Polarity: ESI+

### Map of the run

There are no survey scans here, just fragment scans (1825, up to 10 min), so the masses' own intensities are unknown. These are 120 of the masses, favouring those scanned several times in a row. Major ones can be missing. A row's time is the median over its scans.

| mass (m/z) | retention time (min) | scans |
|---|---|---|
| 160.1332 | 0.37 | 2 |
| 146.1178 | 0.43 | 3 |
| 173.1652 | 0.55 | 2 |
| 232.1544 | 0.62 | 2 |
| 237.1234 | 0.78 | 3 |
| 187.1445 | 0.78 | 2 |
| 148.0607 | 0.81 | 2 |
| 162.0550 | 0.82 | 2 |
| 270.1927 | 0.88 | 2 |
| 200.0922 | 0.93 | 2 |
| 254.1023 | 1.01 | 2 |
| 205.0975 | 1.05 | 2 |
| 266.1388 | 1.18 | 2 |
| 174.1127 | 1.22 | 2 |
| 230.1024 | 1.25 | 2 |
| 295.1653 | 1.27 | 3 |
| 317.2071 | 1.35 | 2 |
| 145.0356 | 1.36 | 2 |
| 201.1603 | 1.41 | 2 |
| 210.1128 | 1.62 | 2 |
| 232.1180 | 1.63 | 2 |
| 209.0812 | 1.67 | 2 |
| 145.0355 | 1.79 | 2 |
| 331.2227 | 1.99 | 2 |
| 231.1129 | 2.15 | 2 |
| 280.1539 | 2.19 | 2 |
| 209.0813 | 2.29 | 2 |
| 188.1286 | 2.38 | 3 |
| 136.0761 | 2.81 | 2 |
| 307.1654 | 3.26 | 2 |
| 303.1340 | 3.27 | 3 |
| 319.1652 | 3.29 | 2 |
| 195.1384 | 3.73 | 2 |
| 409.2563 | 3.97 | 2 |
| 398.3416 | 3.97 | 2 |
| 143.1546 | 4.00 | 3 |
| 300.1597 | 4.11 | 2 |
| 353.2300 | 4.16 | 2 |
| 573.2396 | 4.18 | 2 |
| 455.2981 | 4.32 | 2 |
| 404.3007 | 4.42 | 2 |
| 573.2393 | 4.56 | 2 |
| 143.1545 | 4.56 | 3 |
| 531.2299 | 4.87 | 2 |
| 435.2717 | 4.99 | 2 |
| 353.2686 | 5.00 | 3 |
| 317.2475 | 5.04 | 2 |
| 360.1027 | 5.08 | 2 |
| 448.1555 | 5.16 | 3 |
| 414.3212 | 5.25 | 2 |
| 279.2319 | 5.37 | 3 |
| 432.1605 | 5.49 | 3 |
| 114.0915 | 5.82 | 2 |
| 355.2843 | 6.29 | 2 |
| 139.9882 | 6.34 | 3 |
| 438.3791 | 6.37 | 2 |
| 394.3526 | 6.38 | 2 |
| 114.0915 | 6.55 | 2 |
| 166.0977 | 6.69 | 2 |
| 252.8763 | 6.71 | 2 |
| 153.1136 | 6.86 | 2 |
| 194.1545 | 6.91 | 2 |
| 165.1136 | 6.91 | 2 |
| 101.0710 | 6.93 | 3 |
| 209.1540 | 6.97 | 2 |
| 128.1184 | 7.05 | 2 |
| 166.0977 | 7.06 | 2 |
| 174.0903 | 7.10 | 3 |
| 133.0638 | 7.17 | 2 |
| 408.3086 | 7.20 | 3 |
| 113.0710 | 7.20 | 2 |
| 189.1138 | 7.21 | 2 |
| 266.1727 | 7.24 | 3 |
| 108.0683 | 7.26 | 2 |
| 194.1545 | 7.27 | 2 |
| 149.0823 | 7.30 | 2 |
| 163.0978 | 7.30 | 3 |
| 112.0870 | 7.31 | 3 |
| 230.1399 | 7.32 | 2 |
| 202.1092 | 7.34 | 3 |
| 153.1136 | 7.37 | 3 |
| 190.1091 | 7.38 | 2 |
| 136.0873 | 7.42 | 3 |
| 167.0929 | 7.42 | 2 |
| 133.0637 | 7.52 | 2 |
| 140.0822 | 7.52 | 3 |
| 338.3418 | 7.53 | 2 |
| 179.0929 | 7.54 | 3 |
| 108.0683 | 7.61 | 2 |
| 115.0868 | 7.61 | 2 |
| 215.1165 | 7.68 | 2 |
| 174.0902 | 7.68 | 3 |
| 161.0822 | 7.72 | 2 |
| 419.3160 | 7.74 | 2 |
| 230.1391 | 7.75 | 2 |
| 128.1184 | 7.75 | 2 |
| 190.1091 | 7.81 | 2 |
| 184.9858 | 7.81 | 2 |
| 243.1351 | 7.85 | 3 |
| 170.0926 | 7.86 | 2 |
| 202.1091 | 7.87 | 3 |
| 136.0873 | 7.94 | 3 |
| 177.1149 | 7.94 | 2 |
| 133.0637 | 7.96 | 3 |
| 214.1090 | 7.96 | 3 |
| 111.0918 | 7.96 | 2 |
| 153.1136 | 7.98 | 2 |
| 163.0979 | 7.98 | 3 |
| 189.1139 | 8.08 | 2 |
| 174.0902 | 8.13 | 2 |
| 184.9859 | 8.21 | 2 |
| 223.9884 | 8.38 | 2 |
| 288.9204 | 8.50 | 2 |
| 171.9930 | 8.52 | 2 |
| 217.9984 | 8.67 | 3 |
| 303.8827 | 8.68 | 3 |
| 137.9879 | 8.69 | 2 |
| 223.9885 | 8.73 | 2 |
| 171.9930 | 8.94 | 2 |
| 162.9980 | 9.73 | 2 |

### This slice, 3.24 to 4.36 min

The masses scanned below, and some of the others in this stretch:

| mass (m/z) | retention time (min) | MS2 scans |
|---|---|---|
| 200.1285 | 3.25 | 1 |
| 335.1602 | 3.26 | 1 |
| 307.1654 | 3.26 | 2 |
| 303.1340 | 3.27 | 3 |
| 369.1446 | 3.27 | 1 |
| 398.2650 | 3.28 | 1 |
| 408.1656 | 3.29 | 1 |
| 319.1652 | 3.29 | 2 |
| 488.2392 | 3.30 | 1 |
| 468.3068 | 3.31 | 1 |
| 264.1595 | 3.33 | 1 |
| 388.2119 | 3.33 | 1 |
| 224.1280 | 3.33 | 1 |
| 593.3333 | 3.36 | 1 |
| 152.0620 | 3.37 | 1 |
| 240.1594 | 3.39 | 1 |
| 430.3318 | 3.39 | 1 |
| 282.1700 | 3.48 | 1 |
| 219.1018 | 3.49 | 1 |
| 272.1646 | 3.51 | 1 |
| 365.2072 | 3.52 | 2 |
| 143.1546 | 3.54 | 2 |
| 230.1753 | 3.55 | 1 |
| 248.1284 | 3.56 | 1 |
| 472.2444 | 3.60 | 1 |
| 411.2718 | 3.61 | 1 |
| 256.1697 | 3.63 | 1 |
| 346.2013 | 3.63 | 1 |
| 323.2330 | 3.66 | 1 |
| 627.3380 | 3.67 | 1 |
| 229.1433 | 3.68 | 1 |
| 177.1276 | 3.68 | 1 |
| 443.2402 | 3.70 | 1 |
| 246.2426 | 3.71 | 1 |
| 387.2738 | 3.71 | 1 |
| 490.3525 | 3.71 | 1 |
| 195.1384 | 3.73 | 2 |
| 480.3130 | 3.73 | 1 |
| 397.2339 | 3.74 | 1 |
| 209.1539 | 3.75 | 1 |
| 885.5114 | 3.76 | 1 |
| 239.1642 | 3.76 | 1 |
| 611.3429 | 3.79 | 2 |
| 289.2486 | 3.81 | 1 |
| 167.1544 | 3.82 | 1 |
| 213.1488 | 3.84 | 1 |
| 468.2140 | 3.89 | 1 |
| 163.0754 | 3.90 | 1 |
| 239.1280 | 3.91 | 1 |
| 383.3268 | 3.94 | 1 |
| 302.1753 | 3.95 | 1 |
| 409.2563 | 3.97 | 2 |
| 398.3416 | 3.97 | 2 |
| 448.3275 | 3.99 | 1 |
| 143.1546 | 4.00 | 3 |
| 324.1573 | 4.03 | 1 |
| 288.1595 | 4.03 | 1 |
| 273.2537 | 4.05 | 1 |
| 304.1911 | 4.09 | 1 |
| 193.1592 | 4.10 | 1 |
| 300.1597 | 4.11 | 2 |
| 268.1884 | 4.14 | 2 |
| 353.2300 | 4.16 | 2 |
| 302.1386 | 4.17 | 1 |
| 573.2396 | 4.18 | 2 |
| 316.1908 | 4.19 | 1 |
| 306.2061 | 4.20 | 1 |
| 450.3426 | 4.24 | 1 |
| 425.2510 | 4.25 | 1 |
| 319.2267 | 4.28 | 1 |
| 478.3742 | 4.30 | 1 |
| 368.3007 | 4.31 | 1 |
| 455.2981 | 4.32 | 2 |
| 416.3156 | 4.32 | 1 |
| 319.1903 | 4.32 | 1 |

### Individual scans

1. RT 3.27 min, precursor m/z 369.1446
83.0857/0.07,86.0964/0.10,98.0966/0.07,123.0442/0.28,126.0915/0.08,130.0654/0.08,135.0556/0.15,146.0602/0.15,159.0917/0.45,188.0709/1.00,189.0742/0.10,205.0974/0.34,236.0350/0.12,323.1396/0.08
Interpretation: C20H21N2O5+; most likely C20H20N2O5 as [M+H]+. No structure assigned. Likely class: Carboxylic acids and derivatives.
Candidates for C20H20N2O5 [M+H]+, with the chance of each: O=C(CCc1ccc(O)c(O)c1)NC(Cc1c[nH]c2ccccc12)C(=O)O (in silico), p=0.20; something else, p=0.80
Assigned peaks: 83.0857 C6H11+; 86.0964 C5H12N+; 98.0966 C6H12N+; 123.0442 C7H7O2+; 126.0915 C7H12NO+; 130.0654 C9H8N+; 135.0556 C7H7N2O+; 146.0602 C9H8NO+; 159.0917 C10H11N2+; 188.0709 C11H10NO2+; 205.0974 C11H13N2O2+; 323.1396 C19H19N2O3+

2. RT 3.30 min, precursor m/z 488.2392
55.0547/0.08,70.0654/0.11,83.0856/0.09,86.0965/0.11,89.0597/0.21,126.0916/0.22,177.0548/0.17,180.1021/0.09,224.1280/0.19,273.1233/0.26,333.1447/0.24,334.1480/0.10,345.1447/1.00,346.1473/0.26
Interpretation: The ion is C25H34N3O7+. Likely class: Tetrapyrroles and derivatives.
Assigned peaks: 55.0547 C4H7+; 70.0654 C4H8N+; 83.0856 C6H11+; 86.0965 C5H12N+; 126.0916 C7H12NO+; 177.0548 C10H9O3+; 180.1021 C10H14NO2+; 224.1280 C12H18NO3+; 273.1233 C15H17N2O3+; 333.1447 C17H21N2O5+; 345.1447 C18H21N2O5+

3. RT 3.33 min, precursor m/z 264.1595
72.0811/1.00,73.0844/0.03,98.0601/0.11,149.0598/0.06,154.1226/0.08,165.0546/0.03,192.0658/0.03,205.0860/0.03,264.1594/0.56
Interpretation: The ion is C15H22NO3+.
Assigned peaks: 72.0811 C4H10N+; 98.0601 C5H8NO+; 149.0598 C9H9O2+; 154.1226 C9H16NO+; 264.1594 C15H22NO3+ precursor

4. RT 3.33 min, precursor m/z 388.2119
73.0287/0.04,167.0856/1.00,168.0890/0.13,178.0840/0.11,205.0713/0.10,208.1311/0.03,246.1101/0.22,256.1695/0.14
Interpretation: The ion is C22H30NO5+.
Assigned peaks: 73.0287 C3H5O2+; 167.0856 C13H11+; 256.1695 C17H22NO+

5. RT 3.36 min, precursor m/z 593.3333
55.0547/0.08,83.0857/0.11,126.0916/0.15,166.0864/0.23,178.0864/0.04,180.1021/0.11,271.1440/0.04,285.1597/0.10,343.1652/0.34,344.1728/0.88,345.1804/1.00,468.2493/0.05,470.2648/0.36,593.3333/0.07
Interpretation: C33H45N4O6+; most likely C33H44N4O6 as [M+H]+. No structure assigned. Likely class: Tetrapyrroles and derivatives.
Candidates for C33H44N4O6 [M+H]+, with the chance of each: Urobilinogen, CCC1=C(C)C(Cc2[nH]c(Cc3[nH]c(CC4NC(=O)C(C)=C4CC)c(C)c3CCC(=O)O)c(CCC(=O)O)c2C)NC1=O, p=0.49; CCC1=C(C)C(Cc2[nH]c(Cc3[nH]c(CC4NC(=O)C(CC)=C4C)c(C)c3CCC(=O)O)c(CCC(=O)O)c2C)NC1=O, p=0.03; CCC=C(C)C(Cc1[nH]c(C=C2N=C(CC3NC(=O)C(C)=C3CC)C(C)=C2CCC(=O)O)c(CCC(=O)O)c1C)NC=O, p=0.03; something else, p=0.45
Assigned peaks: 55.0547 C4H7+; 83.0857 C6H11+; 126.0916 C7H12NO+; 166.0864 C9H12NO2+; 180.1021 C10H14NO2+; 285.1597 C17H21N2O2+; 343.1652 C19H23N2O4+; 344.1728 C19H24N2O4+•; 345.1804 C19H25N2O4+; 468.2493 C26H34N3O5+; 470.2648 C26H36N3O5+; 593.3333 C33H45N4O6+ precursor

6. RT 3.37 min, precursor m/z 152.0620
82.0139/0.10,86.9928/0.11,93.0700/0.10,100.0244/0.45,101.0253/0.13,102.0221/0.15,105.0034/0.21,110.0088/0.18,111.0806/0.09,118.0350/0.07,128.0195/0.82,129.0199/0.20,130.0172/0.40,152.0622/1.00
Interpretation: No confident match or formula.

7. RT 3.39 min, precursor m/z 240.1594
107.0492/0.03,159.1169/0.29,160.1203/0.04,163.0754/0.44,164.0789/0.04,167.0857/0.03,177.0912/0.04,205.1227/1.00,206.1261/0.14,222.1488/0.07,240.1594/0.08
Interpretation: Likely 2-Hydroxyibuprofen, CC(C(=O)O)c1ccc(CC(C)(C)O)cc1 (C13H18O3, [M+NH4]+). Likely class: Phenylpropanoic acids.
Candidates for C13H18O3 [M+NH4]+, with the chance of each: 2-Hydroxyibuprofen, CC(C(=O)O)c1ccc(CC(C)(C)O)cc1, p=0.82; something else, p=0.18
Assigned peaks: 159.1169 C12H15+; 163.0754 C10H11O2+ (*Cc1ccc(C(C)C(=O)O)cc1); 177.0912 C11H13O2+; 205.1227 C13H17O2+; 222.1488 C13H20NO2+; 240.1594 C13H22NO3+ precursor

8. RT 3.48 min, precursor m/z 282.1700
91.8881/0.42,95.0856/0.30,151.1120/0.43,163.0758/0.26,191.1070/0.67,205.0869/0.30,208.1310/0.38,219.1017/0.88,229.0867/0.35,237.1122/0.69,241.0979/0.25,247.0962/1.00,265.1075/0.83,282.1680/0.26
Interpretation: The ion is C15H24NO4+.
Assigned peaks: 95.0856 C7H11+; 151.1120 C10H15O+; 163.0758 C10H11O2+; 191.1070 C12H15O2+; 205.0869 C12H13O3+; 219.1017 C13H15O3+; 237.1122 C13H17O4+; 282.1680 C15H24NO4+ precursor

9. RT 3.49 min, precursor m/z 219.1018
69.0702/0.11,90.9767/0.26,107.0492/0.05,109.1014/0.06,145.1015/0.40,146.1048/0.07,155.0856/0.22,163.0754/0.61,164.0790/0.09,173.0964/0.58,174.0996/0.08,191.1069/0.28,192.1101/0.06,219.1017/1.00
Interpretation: The ion is C13H15O3+. Likely class: Phenylpropanoic acids.
Assigned peaks: 69.0702 C5H9+; 107.0492 C7H7O+; 145.1015 C11H13+; 155.0856 C12H11+; 163.0754 C10H11O2+; 173.0964 C12H13O+; 191.1069 C12H15O2+; 219.1017 C13H15O3+ precursor

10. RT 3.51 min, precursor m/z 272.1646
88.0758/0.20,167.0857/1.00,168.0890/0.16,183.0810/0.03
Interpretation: Diphenhydramine-N-oxide, C17H21NO2, [M+H]+, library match (level 2). SMILES C[N+](C)([O-])CCOC(c1ccccc1)c1ccccc1 A positional isomer or stereoisomer could give the same spectrum.
Assigned peaks: 88.0758 C4H10NO+ (*CC[N+](C)(C)[O-]); 167.0857 C13H11+ (*C(c1ccccc1)c1ccccc1)

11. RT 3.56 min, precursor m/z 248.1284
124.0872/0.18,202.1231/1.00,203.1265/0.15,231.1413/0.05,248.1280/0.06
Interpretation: C14H18NO3+; most likely C14H17NO3 as [M+H]+. No structure assigned. Likely class: Carboxylic acids and derivatives.
Assigned peaks: 202.1231 C13H16NO+; 248.1280 C14H18NO3+ precursor

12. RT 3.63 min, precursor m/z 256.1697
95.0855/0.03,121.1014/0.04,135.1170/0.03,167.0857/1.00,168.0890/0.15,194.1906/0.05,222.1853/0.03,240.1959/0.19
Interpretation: The ion is C17H22NO+. Likely class: Benzene and substituted derivatives.
Assigned peaks: 167.0857 C13H11+

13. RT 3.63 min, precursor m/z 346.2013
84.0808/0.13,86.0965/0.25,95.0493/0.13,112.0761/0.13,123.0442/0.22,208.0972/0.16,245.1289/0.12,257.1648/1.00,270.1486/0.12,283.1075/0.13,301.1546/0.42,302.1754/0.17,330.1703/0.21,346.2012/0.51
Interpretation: Best ion formula, uncertain: C20H28NO4+. A better scan would help confirm this.

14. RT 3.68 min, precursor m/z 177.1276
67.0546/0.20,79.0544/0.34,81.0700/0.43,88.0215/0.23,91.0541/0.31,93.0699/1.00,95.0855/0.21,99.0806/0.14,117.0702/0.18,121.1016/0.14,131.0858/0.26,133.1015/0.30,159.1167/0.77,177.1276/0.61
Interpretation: The ion is C12H17O+.
Assigned peaks: 67.0546 C5H7+; 79.0544 C6H7+; 81.0700 C6H9+; 91.0541 C7H7+; 93.0699 C7H9+; 95.0855 C7H11+; 99.0806 C6H11O+; 117.0702 C9H9+; 121.1016 C9H13+; 131.0858 C10H11+; 133.1015 C10H13+; 159.1167 C12H15+; 177.1276 C12H17O+ precursor

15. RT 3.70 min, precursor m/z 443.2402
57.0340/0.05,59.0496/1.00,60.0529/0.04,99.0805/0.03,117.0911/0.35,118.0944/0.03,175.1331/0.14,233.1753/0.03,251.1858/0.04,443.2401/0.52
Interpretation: Tentatively the lipid MG 18:1;O3 (C21H40O7, [M+K]+). Another ion of the same compound would help confirm this.
Assigned peaks: 57.0340 C3H5O+; 59.0496 C3H7O+; 117.0911 C6H13O2+; 175.1331 C9H19O3+; 443.2401 C21H40KO7+ precursor

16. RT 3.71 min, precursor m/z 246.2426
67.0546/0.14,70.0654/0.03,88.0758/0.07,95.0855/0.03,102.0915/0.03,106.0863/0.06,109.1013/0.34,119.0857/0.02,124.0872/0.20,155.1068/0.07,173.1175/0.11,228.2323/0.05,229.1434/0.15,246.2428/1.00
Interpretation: The ion is C14H32NO2+.
Assigned peaks: 67.0546 C5H7+; 95.0855 C7H11+; 109.1013 C8H13+; 228.2323 C14H30NO+; 246.2428 C14H32NO2+ precursor

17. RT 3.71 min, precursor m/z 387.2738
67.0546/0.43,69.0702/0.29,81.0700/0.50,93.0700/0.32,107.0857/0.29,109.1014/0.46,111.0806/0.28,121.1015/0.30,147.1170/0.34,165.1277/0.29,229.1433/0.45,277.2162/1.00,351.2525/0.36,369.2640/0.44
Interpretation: C21H39O6+; most likely C21H38O6 as [M+H]+. No structure assigned.
Assigned peaks: 67.0546 C5H7+; 69.0702 C5H9+; 81.0700 C6H9+; 93.0700 C7H9+; 107.0857 C8H11+; 109.1014 C8H13+; 111.0806 C7H11O+; 121.1015 C9H13+; 147.1170 C11H15+; 165.1277 C11H17O+; 229.1433 C12H21O4+; 277.2162 C18H29O2+; 351.2525 C21H35O4+; 369.2640 C21H37O5+

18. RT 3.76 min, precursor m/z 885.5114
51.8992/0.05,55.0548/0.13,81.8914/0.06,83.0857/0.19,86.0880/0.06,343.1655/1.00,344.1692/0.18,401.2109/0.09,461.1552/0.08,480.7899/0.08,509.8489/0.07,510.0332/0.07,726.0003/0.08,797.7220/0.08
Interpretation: Low-mass fragments fit 83.0857 C6H11+, 55.0548 C4H7+.

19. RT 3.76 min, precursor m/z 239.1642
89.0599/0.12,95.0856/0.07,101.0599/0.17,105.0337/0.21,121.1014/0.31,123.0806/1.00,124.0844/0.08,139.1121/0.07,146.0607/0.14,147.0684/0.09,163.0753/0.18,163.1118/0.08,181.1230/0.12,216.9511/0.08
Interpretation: C14H23O3+; most likely C14H22O3 as [M+H]+. No structure assigned.
Candidates for C14H22O3 [M+H]+, with the chance of each: 2-[(3S,4R)-4-methyl-2-oxo-3-(3-oxobutyl)cyclohexyl]propanal, CC(=O)CCC1C(=O)C(C(C)C=O)CCC1C, p=0.11; CC(=O)CC=C=C1C(C)(C)CC(O)CC1(C)O, p=0.03; something else, p=0.86
Assigned peaks: 95.0856 C7H11+; 101.0599 C5H9O2+; 105.0337 C7H5O+; 121.1014 C9H13+; 123.0806 C8H11O+; 139.1121 C9H15O+; 163.1118 C11H15O+; 181.1230 C11H17O2+

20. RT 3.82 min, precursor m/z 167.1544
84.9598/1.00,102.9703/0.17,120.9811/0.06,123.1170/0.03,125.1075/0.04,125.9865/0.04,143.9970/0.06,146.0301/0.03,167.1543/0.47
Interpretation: Best ion formula, uncertain: C10H19N2+. The call may need more than this one scan. Some main peaks are unassigned, so the spectrum may be mixed.

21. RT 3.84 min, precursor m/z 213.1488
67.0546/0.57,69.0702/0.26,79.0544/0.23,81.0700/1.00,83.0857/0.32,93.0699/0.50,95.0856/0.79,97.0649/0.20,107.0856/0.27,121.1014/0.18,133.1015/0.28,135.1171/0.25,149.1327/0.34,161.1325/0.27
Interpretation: The ion is C12H21O3+.
Assigned peaks: 67.0546 C5H7+; 69.0702 C5H9+; 79.0544 C6H7+; 81.0700 C6H9+; 83.0857 C6H11+; 93.0699 C7H9+; 95.0856 C7H11+; 97.0649 C6H9O+; 107.0856 C8H11+; 121.1014 C9H13+; 133.1015 C10H13+; 135.1171 C10H15+; 149.1327 C11H17+

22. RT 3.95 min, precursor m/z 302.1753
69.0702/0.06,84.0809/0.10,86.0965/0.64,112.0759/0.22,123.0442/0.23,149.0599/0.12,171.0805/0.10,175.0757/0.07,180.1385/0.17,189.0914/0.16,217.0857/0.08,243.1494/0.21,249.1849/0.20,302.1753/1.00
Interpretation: C18H24NO3+; most likely C18H23NO3 as [M+H]+. No structure assigned.
Candidates for C18H23NO3 [M+H]+, with the chance of each: O=C(C=CC=CCCc1ccc(O)c(O)c1)N1CCCCC1 (in silico), p=0.22; something else, p=0.78
Assigned peaks: 69.0702 C5H9+; 84.0809 C5H10N+; 86.0965 C5H12N+; 112.0759 C6H10NO+; 123.0442 C7H7O2+; 149.0599 C9H9O2+; 171.0805 C12H11O+; 175.0757 C11H11O2+; 180.1385 C11H18NO+; 189.0914 C12H13O2+; 217.0857 C13H13O3+; 302.1753 C18H24NO3+ precursor

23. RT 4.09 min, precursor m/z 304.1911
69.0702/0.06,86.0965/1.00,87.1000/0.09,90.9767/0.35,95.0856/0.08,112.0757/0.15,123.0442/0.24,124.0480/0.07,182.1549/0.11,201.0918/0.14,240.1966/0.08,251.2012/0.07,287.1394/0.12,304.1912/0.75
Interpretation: The ion is C18H26NO3+.
Assigned peaks: 69.0702 C5H9+; 86.0965 C5H12N+; 95.0856 C7H11+; 112.0757 C6H10NO+; 123.0442 C7H7O2+; 182.1549 C11H20NO+; 201.0918 C13H13O2+; 304.1912 C18H26NO3+ precursor

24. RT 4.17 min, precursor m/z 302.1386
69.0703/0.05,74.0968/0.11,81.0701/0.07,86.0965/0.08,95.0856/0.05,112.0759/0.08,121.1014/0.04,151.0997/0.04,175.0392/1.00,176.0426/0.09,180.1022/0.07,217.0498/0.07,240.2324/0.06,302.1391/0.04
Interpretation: C17H20NO4+; most likely C17H19NO4 as [M+H]+. No structure assigned.
Candidates for C17H19NO4 [M+H]+, with the chance of each: CC(=O)C(=Cc1ccc2c(c1)OCO2)C(=O)N1CCCCC1 (in silico), p=0.15; something else, p=0.85
Assigned peaks: 69.0703 C5H9+; 74.0968 C4H12N+; 81.0701 C6H9+; 86.0965 C5H12N+; 95.0856 C7H11+; 112.0759 C6H10NO+; 175.0392 C10H7O3+; 180.1022 C10H14NO2+; 217.0498 C12H9O4+; 302.1391 C17H20NO4+ precursor

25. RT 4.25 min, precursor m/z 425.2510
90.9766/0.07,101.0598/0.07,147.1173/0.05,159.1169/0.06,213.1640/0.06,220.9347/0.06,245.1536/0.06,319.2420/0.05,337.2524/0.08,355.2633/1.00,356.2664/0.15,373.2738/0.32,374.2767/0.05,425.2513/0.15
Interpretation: Low-mass fragments fit 159.1169 C12H15+, 101.0598 C5H9O2+.

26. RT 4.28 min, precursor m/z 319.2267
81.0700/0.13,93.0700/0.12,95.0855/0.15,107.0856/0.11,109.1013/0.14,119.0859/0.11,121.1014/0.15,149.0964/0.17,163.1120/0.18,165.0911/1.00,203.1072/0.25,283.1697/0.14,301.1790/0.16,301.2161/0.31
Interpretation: The ion is C20H31O3+.
Assigned peaks: 81.0700 C6H9+; 93.0700 C7H9+; 95.0855 C7H11+; 107.0856 C8H11+; 109.1013 C8H13+; 119.0859 C9H11+; 121.1014 C9H13+; 149.0964 C10H13O+; 163.1120 C11H15O+; 165.0911 C10H13O2+; 203.1072 C13H15O2+; 301.2161 C20H29O2+

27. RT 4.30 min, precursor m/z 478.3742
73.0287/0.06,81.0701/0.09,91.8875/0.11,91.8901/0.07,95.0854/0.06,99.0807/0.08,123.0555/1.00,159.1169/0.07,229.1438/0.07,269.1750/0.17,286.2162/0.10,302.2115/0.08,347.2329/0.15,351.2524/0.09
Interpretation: Low-mass fragments fit 159.1169 C12H15+, 123.0555 C6H7N2O+, 99.0807 C6H11O+, 95.0854 C7H11+, 81.0701 C6H9+, 73.0287 C3H5O2+.

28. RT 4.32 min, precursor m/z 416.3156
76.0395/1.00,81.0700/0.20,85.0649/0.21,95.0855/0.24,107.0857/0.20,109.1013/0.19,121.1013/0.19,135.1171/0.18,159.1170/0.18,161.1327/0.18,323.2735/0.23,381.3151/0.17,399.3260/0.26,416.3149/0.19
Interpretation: The ion is C26H42NO3+. Likely class: Steroids and steroid derivatives.
Assigned peaks: 76.0395 C2H6NO2+; 81.0700 C6H9+; 85.0649 C5H9O+; 95.0855 C7H11+; 107.0857 C8H11+; 109.1013 C8H13+; 121.1013 C9H13+; 135.1171 C10H15+; 159.1170 C12H15+; 161.1327 C12H17+; 323.2735 C24H35+; 416.3149 C26H42NO3+ precursor

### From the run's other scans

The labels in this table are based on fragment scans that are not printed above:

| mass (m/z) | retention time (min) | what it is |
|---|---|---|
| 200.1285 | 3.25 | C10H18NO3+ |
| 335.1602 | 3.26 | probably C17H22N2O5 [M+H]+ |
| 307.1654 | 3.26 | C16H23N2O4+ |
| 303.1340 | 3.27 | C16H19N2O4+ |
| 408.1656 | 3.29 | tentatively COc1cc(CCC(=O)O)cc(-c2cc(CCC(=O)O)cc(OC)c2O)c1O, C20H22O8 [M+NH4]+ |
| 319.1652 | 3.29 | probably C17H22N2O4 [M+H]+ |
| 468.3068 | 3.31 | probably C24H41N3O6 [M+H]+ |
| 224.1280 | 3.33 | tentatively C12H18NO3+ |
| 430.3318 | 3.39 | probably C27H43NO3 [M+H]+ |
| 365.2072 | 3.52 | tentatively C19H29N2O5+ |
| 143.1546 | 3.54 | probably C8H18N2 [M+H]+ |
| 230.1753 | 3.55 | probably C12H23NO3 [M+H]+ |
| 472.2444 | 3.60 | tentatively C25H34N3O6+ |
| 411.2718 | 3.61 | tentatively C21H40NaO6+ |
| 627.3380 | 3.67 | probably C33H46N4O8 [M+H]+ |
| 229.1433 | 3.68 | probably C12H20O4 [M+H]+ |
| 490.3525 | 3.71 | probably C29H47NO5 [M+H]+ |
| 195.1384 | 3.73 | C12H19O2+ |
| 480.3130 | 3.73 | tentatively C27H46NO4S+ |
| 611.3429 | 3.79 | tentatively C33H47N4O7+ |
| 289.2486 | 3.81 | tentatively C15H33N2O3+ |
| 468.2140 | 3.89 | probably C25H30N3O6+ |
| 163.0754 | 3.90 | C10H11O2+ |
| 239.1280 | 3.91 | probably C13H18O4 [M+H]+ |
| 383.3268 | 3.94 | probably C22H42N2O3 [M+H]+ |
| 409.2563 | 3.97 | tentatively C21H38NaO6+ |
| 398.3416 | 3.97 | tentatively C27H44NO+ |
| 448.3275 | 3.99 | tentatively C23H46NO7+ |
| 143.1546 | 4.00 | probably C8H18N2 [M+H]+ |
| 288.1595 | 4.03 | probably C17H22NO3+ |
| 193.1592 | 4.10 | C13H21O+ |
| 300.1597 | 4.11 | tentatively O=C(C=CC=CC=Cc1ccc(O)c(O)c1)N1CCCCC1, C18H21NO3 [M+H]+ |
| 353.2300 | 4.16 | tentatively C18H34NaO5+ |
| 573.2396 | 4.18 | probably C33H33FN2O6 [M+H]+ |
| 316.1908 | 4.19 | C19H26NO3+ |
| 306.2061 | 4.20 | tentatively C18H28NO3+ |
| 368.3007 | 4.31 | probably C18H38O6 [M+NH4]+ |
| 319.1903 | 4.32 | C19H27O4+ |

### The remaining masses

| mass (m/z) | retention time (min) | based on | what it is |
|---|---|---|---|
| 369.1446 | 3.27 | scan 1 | probably C20H20N2O5 [M+H]+ |
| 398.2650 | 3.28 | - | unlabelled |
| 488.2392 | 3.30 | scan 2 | C25H34N3O7+ |
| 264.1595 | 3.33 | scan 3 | C15H22NO3+ |
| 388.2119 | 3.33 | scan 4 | C22H30NO5+ |
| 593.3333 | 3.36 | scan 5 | probably C33H44N4O6 [M+H]+ |
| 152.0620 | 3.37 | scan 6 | unlabelled |
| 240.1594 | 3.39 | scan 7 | likely 2-Hydroxyibuprofen, C13H18O3 [M+NH4]+ |
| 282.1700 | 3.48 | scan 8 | C15H24NO4+ |
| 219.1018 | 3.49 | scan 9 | C13H15O3+ |
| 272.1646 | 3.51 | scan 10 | putatively Diphenhydramine-N-oxide, C17H21NO2 [M+H]+ |
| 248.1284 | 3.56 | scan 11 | probably C14H17NO3 [M+H]+ |
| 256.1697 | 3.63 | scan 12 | C17H22NO+ |
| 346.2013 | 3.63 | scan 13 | tentatively C20H28NO4+ |
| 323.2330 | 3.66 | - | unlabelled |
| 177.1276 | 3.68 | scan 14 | C12H17O+ |
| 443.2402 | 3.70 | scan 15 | tentatively MG 18:1;O3, C21H40O7 [M+K]+ |
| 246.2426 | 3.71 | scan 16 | C14H32NO2+ |
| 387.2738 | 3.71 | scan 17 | probably C21H38O6 [M+H]+ |
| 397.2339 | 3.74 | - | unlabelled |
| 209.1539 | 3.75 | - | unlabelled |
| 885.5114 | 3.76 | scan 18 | unlabelled |
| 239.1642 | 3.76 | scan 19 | probably C14H22O3 [M+H]+ |
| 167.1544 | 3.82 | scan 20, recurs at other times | tentatively C10H19N2+ (the spectrum may be mixed) (perhaps background, or a peak's tail) |
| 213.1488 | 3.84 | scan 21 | C12H21O3+ |
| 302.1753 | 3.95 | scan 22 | probably C18H23NO3 [M+H]+ |
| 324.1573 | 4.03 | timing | probably [M+Na]+ of the molecule that gives 302.1753 (C18H23NO3) |
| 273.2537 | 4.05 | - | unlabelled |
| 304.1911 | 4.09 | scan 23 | C18H26NO3+ |
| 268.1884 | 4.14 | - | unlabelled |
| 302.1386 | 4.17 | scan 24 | probably C17H19NO4 [M+H]+ |
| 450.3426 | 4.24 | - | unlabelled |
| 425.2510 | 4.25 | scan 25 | unlabelled |
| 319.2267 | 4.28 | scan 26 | C20H31O3+ |
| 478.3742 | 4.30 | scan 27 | unlabelled |
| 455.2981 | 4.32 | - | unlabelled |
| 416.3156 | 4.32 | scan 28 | C26H42NO3+ |

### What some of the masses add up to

- At 3.95 min, 2 masses probably come from one molecule, C18H23NO3: 302.1753 [M+H]+ and 324.1573 [M+Na]+.